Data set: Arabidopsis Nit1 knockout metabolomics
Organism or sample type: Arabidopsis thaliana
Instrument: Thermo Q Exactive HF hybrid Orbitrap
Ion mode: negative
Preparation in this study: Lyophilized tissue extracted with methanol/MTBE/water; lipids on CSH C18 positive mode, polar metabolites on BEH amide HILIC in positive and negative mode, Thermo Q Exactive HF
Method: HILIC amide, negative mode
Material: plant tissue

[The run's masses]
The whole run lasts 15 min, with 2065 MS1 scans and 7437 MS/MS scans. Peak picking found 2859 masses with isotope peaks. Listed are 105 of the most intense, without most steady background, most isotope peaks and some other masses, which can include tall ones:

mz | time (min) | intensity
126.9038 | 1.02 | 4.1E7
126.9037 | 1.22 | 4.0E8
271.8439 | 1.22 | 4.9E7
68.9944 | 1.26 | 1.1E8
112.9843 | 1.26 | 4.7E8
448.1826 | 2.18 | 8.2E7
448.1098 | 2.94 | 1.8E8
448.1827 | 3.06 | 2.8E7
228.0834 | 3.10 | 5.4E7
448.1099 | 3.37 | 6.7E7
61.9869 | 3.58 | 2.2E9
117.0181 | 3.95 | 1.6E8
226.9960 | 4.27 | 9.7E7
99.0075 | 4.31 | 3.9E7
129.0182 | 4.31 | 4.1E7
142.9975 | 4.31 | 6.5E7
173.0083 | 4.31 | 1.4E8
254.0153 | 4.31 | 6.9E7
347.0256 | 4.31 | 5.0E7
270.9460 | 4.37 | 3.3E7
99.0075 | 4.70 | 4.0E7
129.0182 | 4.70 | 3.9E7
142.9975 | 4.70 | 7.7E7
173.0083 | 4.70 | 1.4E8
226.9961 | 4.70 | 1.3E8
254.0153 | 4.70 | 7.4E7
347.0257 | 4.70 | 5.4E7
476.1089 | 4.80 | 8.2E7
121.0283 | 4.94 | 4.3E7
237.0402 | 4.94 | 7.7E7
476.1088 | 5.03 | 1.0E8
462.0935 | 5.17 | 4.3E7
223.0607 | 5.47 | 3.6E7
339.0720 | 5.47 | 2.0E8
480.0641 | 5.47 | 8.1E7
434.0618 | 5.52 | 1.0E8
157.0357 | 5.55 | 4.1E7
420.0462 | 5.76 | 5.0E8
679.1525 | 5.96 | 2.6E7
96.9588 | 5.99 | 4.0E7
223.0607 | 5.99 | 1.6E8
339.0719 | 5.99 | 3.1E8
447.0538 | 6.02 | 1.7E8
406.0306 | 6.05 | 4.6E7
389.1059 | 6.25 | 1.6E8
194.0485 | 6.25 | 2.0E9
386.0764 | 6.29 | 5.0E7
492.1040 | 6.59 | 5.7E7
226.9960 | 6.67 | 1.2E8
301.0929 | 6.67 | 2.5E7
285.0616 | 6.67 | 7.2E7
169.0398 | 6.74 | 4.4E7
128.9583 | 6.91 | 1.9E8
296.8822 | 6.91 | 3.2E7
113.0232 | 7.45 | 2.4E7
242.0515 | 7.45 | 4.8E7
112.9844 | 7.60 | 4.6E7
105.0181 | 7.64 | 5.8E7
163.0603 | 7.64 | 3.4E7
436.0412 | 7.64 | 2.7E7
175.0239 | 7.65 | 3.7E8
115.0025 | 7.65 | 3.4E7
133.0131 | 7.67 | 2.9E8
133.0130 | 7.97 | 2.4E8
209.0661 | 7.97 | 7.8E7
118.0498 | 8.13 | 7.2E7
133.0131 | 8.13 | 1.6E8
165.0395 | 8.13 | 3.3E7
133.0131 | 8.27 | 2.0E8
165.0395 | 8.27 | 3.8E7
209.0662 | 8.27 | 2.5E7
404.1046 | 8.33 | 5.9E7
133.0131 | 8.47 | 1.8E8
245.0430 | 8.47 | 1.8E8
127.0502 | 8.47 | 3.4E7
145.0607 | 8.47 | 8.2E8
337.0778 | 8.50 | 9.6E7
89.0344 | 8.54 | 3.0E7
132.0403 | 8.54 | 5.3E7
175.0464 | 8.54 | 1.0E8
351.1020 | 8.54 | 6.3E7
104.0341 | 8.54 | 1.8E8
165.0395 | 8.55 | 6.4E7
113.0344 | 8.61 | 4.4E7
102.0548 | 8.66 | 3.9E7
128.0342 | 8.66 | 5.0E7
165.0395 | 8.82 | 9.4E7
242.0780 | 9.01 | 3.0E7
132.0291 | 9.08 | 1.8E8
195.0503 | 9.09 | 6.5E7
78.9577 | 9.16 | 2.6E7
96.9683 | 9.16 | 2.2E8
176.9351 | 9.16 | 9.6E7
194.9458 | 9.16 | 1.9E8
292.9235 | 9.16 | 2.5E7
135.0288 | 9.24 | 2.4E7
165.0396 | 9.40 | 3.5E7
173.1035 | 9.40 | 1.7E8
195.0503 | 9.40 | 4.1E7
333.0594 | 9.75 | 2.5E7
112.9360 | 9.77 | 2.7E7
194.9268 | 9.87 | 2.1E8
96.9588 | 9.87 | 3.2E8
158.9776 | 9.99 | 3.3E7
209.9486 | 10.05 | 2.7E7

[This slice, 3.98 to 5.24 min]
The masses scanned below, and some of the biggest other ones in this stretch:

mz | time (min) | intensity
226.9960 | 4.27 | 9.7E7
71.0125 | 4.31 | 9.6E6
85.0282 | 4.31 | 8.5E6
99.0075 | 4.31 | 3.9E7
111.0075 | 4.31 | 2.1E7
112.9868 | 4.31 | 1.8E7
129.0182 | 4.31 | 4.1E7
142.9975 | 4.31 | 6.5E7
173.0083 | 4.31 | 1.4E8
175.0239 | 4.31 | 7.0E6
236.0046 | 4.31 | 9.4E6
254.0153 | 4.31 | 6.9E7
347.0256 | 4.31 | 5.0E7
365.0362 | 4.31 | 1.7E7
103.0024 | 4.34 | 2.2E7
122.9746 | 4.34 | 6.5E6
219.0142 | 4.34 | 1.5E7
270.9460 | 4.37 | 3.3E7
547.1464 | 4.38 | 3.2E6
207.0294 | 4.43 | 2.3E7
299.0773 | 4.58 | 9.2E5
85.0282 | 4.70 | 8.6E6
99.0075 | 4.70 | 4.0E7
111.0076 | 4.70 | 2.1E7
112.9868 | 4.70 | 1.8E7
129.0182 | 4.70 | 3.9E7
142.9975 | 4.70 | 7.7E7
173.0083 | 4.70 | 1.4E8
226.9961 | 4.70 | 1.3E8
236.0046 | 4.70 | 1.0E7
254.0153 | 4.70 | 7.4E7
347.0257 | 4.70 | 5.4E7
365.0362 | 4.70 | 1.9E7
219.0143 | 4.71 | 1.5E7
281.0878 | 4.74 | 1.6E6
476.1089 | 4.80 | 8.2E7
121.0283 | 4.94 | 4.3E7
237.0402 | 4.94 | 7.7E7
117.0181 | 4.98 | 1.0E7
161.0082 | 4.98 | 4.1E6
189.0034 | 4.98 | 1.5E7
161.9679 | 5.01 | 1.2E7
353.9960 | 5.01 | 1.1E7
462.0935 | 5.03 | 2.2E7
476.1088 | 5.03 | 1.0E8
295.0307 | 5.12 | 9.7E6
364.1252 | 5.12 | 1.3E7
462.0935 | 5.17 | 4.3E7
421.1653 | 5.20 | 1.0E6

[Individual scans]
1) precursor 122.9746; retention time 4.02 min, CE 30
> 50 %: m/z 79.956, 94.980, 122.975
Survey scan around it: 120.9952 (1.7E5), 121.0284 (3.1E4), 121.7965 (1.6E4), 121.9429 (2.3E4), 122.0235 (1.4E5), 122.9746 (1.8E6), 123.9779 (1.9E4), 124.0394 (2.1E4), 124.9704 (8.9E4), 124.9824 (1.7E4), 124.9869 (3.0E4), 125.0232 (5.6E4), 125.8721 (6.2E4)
Ion C2H3O4S-, likely [M-H]- of C2H4O4S; structure open. Confidence 1.00. Likely class: Organic sulfonic acids and derivatives.
Ranked candidates for C2H4O4S [M-H]-: Sulfoacetaldehyde, O=CCS(=O)(=O)O: 39%; oxirane-2-sulfonic acid, O=S(=O)(O)C1CO1: 4%; not listed: 57%
Peak assignments: 122.975 precursor; 94.980 CH3O3S- loss of CO

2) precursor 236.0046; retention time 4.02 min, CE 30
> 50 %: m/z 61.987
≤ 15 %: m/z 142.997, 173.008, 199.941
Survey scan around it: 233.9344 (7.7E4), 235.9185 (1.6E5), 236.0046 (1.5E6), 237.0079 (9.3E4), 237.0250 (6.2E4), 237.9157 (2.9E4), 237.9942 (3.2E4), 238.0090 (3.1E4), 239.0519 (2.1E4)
Candidate ion formulas, none certain: C6H6NO9- 0.70; C7H10NO4S2- 0.29. Low-mass fragments fit 142.997 C5H3O5-.

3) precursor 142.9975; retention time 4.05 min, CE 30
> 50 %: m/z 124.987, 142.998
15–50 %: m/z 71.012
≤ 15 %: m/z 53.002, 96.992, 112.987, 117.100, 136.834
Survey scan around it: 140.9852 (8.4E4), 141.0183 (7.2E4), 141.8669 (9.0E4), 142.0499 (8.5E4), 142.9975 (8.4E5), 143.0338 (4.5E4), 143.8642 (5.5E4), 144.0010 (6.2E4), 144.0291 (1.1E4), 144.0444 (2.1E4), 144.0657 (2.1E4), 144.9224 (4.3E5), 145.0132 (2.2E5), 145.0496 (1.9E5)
Composition C5H3O5-; not identified further. Confidence 0.91.
Peak assignments: 142.998 precursor; 112.987 C4HO4- loss of CH2O; 96.992 C4HO3- loss of CH2O2; 71.012 C3H3O2- loss of C2O3; 53.002 C3HO- loss of C2H2O4

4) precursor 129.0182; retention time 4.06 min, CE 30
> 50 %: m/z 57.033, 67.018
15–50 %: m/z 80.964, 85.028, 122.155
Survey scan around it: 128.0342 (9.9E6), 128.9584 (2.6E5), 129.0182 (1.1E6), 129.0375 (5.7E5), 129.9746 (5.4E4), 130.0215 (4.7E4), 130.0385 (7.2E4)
Tentative composition C5H5O4-. Confidence 0.78.
Peak assignments: 85.028 C4H5O2- loss of CO2; 67.018 C4H3O- loss of CH2O3; 57.033 C3H5O- loss of C2O3

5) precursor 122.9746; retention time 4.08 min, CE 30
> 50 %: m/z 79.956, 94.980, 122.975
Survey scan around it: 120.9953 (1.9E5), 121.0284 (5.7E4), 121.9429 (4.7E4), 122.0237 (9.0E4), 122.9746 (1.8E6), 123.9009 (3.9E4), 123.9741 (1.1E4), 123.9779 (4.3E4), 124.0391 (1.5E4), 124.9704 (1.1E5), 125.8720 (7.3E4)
Ion C2H3O4S-, likely [M-H]- of C2H4O4S; structure open. Confidence 1.00. Likely class: Organic sulfonic acids and derivatives.
Ranked candidates for C2H4O4S [M-H]-: Sulfoacetaldehyde, O=CCS(=O)(=O)O: 39%; oxirane-2-sulfonic acid, O=S(=O)(O)C1CO1: 4%; not listed: 57%
Peak assignments: 122.975 precursor; 94.980 CH3O3S- loss of CO

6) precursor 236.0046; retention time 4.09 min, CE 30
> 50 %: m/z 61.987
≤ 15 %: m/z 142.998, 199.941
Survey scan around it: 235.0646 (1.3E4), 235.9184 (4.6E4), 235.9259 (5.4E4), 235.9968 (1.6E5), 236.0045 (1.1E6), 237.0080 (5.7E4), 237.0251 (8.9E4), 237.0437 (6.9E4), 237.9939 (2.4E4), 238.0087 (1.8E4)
Candidate ion formulas, none certain: C6H6NO9- 0.69; C7H10NO4S2- 0.31.

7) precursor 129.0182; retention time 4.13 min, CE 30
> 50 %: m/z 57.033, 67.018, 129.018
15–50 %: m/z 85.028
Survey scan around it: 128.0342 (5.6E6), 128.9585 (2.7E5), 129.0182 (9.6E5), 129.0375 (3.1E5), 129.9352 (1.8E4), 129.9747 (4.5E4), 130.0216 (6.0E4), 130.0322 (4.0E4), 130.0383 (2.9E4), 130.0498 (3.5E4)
Composition C5H5O4-; not identified further. Confidence 1.00.
Peak assignments: 129.018 precursor; 85.028 C4H5O2- loss of CO2; 67.018 C4H3O- loss of CH2O3; 57.033 C3H5O- loss of C2O3

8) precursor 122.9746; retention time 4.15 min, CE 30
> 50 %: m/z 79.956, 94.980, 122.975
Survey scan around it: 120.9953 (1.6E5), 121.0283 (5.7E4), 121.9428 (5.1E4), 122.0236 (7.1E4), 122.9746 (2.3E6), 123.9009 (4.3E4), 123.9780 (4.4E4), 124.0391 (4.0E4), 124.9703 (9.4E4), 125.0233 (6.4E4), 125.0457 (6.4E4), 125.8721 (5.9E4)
Ion C2H3O4S-, likely [M-H]- of C2H4O4S; structure open. Confidence 1.00. Likely class: Organic sulfonic acids and derivatives.
Ranked candidates for C2H4O4S [M-H]-: Sulfoacetaldehyde, O=CCS(=O)(=O)O: 39%; oxirane-2-sulfonic acid, O=S(=O)(O)C1CO1: 4%; not listed: 57%
Peak assignments: 122.975 precursor; 94.980 CH3O3S- loss of CO

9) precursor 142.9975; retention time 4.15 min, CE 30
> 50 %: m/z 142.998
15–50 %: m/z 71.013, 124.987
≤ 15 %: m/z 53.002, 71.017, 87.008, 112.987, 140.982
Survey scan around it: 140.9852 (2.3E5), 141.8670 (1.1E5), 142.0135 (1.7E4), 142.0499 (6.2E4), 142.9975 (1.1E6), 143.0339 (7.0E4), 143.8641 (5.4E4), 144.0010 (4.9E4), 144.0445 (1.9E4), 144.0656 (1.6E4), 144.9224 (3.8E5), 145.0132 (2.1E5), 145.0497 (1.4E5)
Composition C5H3O5-; not identified further. Confidence 1.00.
Peak assignments: 142.998 precursor; 112.987 C4HO4- loss of CH2O; 87.008 C3H3O3- loss of C2O2; 71.013 C3H3O2- loss of C2O3; 53.002 C3HO- loss of C2H2O4

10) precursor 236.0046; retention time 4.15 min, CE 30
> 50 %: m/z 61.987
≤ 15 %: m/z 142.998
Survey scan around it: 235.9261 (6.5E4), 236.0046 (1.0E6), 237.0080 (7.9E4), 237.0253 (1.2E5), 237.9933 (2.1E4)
Candidate ion formulas, none certain: C6H6NO9- 0.63; C7H10NO4S2- 0.37.

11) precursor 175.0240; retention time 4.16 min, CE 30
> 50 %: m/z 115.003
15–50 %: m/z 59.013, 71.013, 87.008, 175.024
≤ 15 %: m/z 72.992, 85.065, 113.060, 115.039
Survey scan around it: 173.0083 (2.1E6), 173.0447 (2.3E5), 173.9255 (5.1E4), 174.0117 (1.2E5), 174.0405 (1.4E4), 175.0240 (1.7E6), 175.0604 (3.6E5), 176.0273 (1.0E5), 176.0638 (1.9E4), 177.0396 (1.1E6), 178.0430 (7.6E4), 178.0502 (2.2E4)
Ascorbic acid, C6H8O6, [M-H]-, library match (level 2). SMILES O=C1OC(C(O)CO)C(O)=C1O The isomer OCC(O)c1oc(O)c(O)c1O fits about as well. Belongs to Dihydrofurans.
Peak assignments: 175.024 precursor; 115.003 C4H3O4- loss of C2H4O2; 87.008 C3H3O3- loss of C3H4O3; 72.992 C2HO3-; 71.013 C3H3O2-; 59.013 C2H3O2-

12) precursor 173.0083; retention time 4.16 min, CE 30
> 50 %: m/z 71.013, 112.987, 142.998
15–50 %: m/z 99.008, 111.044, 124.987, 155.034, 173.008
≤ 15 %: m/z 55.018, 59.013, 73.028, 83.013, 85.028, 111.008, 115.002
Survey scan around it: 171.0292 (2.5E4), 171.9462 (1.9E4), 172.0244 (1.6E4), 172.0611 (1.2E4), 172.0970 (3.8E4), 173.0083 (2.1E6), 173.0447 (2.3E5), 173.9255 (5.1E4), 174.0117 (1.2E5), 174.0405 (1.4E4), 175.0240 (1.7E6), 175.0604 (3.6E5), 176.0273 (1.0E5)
[M-H]-, C6H6O6, O=C1OC(C(O)CO)C(=O)C1=O, Dehydroascorbic acid [level 2]. Class: Lactones.
Peak assignments: 173.008 precursor; 142.998 C5H3O5- loss of CH2O; 115.002 C4H3O4- loss of C2H2O2; 112.987 C4HO4- (*C1OC(=O)C(=O)C1=O); 111.008 C5H3O3- loss of CH2O3; 99.008 C4H3O3- loss of C2H2O3; 85.028 C4H5O2- loss of C2O4; 83.013 C4H3O2- loss of C2H2O4; 73.028 C3H5O2- loss of C3O4; 71.013 C3H3O2-; 59.013 C2H3O2- acetate or sugar cross-ring ion; 55.018 C3H3O-

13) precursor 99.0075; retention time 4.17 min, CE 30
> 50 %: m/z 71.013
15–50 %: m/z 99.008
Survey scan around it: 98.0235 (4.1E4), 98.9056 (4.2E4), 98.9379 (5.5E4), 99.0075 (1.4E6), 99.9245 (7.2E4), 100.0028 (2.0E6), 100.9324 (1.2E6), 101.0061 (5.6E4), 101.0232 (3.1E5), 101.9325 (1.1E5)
Comes out with scan 12, which has this ion among its fragments, so it may be a piece formed before the scan. Going by this scan only: Precursor loses CO to 71.013. Low-mass fragments fit 71.013 C3H3O2-.

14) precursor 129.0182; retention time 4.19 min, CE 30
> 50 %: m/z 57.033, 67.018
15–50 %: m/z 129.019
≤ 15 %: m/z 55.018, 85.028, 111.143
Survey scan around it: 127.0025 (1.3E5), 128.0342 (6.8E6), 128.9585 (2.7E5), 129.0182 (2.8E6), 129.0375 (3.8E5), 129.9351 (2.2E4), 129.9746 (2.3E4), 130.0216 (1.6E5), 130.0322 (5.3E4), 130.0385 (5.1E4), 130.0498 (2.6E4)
Composition C5H5O4-; not identified further. Confidence 1.00.
Peak assignments: 129.019 precursor; 85.028 C4H5O2- loss of CO2; 67.018 C4H3O- loss of CH2O3; 57.033 C3H5O- loss of C2O3; 55.018 C3H3O- loss of C2H2O3

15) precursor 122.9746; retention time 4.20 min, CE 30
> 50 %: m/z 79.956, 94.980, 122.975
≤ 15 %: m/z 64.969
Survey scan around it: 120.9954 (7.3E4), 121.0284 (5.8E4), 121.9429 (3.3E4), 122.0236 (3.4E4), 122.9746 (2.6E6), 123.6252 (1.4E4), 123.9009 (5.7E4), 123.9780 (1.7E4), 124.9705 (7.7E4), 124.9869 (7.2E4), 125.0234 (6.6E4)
Ion C2H3O4S-, likely [M-H]- of C2H4O4S; structure open. Confidence 1.00. Likely class: Organic sulfonic acids and derivatives.
Ranked candidates for C2H4O4S [M-H]-: Sulfoacetaldehyde, O=CCS(=O)(=O)O: 39%; oxirane-2-sulfonic acid, O=S(=O)(O)C1CO1: 4%; not listed: 57%
Peak assignments: 122.975 precursor; 94.980 CH3O3S- loss of CO; 64.969 HO2S- loss of C2H2O2

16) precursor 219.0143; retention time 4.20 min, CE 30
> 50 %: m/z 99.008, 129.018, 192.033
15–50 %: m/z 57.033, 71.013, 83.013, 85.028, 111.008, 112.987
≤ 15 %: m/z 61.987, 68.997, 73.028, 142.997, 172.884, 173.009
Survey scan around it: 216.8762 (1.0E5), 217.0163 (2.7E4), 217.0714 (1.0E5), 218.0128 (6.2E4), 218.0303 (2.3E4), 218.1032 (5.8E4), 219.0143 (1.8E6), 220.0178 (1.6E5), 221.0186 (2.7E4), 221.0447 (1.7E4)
Appears at about the same time as scan 12, and together they fit one molecule, C6H6O6, as [M-H]- there and [M+HCOO]- here. That would make the ion C7H7O8-.
Peak assignments: 173.009 C6H5O6- loss of CH2O2; 142.997 C5H3O5- loss of C2H4O3; 129.018 C5H5O4- loss of C2H2O4; 112.987 C4HO4-; 111.008 C5H3O3-; 99.008 C4H3O3-; 85.028 C4H5O2-; 83.013 C4H3O2-; 73.028 C3H5O2-; 71.013 C3H3O2-; 68.997 C3HO2-; 57.033 C3H5O-

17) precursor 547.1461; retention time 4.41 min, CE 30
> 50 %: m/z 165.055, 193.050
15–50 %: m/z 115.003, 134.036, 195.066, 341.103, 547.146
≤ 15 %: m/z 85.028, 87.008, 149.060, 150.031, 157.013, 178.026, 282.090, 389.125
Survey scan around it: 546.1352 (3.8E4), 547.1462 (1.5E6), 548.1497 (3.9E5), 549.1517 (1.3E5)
Ion C26H27O13-, likely [M-H]- of C26H28O13; structure open. Confidence 0.95.
Peak assignments: 547.146 precursor; 195.066 C10H11O4-; 193.050 C10H9O4-; 165.055 C9H9O3-; 157.013 C6H5O5-; 149.060 C9H9O2-; 115.003 C4H3O4-; 87.008 C3H3O3-; 85.028 C4H5O2-

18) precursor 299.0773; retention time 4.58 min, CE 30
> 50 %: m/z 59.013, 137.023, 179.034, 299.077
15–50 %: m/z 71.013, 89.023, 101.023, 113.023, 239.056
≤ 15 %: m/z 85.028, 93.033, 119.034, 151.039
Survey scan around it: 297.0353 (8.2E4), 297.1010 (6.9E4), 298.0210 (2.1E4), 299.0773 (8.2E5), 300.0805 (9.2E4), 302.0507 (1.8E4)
Composition C13H15O8-; not identified further. Confidence 1.00.
Peak assignments: 299.077 precursor; 179.034 C9H7O4-; 151.039 C8H7O3-; 137.023 C7H5O3-; 119.034 C4H7O4-; 113.023 C5H5O3-; 101.023 C4H5O3-; 93.033 C6H5O-; 89.023 C3H5O3-; 85.028 C4H5O2-; 71.013 C3H3O2-; 59.013 C2H3O2-

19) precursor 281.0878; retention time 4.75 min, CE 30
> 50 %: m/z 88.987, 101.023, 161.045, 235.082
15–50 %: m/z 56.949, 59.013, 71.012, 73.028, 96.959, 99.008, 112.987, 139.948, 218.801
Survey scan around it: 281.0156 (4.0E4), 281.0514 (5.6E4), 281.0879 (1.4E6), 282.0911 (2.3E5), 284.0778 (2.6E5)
Composition C10H17O9-; not identified further. Confidence 0.98.
Peak assignments: 235.082 C9H15O7- loss of CH2O2; 161.045 C6H9O5-; 112.987 C4HO4-; 101.023 C4H5O3-; 99.008 C4H3O3-; 88.987 C2HO4-; 73.028 C3H5O2-; 71.012 C3H3O2-; 59.013 C2H3O2-

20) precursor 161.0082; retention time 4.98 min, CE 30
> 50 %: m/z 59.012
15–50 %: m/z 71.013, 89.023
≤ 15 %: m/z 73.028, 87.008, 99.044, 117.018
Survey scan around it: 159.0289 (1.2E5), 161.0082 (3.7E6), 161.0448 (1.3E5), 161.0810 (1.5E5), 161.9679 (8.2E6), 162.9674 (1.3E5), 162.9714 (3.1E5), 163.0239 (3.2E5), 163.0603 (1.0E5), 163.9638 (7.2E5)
Tentative composition C5H5O6-. Confidence 0.84.
Peak assignments: 117.018 C4H5O4- loss of CO2; 89.023 C3H5O3- loss of C2O3; 87.008 C3H3O3- loss of C2H2O3; 73.028 C3H5O2- loss of C2O4; 71.013 C3H3O2- loss of C2H2O4; 59.012 C2H3O2-

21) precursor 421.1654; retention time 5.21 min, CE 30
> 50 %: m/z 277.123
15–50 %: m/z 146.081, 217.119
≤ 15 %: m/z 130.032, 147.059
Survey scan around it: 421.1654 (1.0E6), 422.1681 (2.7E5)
Ion C17H29N2O8S-, likely [M-H]- of C17H30N2O8S; structure open. Confidence 0.91.
Ranked candidates for C17H30N2O8S [M-H]-: COC(=O)CC(SCCNC(=O)CCNC(=O)C(O)C(C)(C)CO)C(=O)OC: 8%; CC(C)(CO)C(O)C(=O)NCCC(=O)NCCSC(=O)CC(O)CCC(=O)O: 4%; not listed: 88%
Peak assignments: 277.123 C16H21O2S-; 217.119 C9H17N2O4-; 147.059 C5H11N2OS-; 146.081 C6H12NO3-; 130.032 C5H8NOS-

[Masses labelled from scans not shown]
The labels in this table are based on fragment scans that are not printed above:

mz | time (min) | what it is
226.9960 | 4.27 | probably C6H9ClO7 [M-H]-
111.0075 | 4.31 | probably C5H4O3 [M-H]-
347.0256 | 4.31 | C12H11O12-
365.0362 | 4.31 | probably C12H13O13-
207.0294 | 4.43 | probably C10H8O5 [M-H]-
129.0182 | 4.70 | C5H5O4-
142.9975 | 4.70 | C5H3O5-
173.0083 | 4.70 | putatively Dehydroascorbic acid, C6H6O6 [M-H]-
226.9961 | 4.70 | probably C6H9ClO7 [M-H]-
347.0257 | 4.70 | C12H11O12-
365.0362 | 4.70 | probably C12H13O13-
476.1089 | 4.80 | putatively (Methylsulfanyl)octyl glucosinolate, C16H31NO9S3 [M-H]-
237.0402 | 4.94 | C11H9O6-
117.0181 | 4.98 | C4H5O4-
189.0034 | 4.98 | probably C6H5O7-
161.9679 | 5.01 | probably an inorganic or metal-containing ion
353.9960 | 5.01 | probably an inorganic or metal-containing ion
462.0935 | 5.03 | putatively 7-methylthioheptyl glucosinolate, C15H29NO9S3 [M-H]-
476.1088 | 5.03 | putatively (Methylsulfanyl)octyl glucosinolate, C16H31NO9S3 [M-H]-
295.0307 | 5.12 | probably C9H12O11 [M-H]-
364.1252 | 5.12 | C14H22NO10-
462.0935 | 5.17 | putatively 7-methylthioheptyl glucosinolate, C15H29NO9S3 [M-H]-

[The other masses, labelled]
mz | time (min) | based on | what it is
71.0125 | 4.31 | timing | probably an in-source fragment of the molecule that gives 173.0083 (putatively Dehydroascorbic acid)
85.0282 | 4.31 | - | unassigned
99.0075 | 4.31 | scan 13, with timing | probably an in-source fragment of the molecule that gives 173.0083 (putatively Dehydroascorbic acid)
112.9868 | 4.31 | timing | probably an in-source fragment of the molecule that gives 173.0083 (putatively Dehydroascorbic acid)
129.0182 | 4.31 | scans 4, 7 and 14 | tentatively C5H5O4-
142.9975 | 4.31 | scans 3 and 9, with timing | C5H3O5-, probably an in-source fragment of the molecule that gives 173.0083 (putatively Dehydroascorbic acid)
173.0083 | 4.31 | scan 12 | putatively Dehydroascorbic acid, C6H6O6 [M-H]-
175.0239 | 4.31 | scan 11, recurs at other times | putatively Ascorbic acid or an isomer, C6H8O6 [M-H]- (perhaps background, or a peak's tail)
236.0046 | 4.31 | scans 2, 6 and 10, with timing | probably [M+NO3]- of the molecule that gives 173.0083 (putatively Dehydroascorbic acid)
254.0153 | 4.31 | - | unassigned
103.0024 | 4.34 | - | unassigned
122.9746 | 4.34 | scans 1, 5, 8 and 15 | probably C2H4O4S [M-H]-
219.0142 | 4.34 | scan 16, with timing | probably [M+HCOO]- of the molecule that gives 173.0083 (putatively Dehydroascorbic acid)
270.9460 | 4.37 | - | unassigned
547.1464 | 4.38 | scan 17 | probably C26H28O13 [M-H]-
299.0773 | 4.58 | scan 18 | C13H15O8-
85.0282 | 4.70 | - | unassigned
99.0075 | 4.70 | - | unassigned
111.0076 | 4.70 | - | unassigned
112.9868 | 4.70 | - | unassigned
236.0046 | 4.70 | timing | probably [M+NO3]- of the molecule that gives 173.0083 (putatively Dehydroascorbic acid)
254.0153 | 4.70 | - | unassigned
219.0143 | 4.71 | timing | probably [M+HCOO]- of the molecule that gives 173.0083 (putatively Dehydroascorbic acid)
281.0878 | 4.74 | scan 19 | C10H17O9-
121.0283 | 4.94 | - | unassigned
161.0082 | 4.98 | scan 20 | tentatively C5H5O6-
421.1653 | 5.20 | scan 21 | probably C17H30N2O8S [M-H]-

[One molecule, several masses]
- At 4.31 min, 7 masses probably come from one molecule, putatively Dehydroascorbic acid (C6H6O6): 173.0083 [M-H]-, 219.0142 [M+HCOO]-, 236.0046 [M+NO3]-, 71.0125 fragment, 99.0075 fragment, 112.9868 fragment and 142.9975 fragment.
- At 4.70 min, 3 masses probably come from one molecule, putatively Dehydroascorbic acid (C6H6O6): 173.0083 [M-H]-, 219.0143 [M+HCOO]- and 236.0046 [M+NO3]-.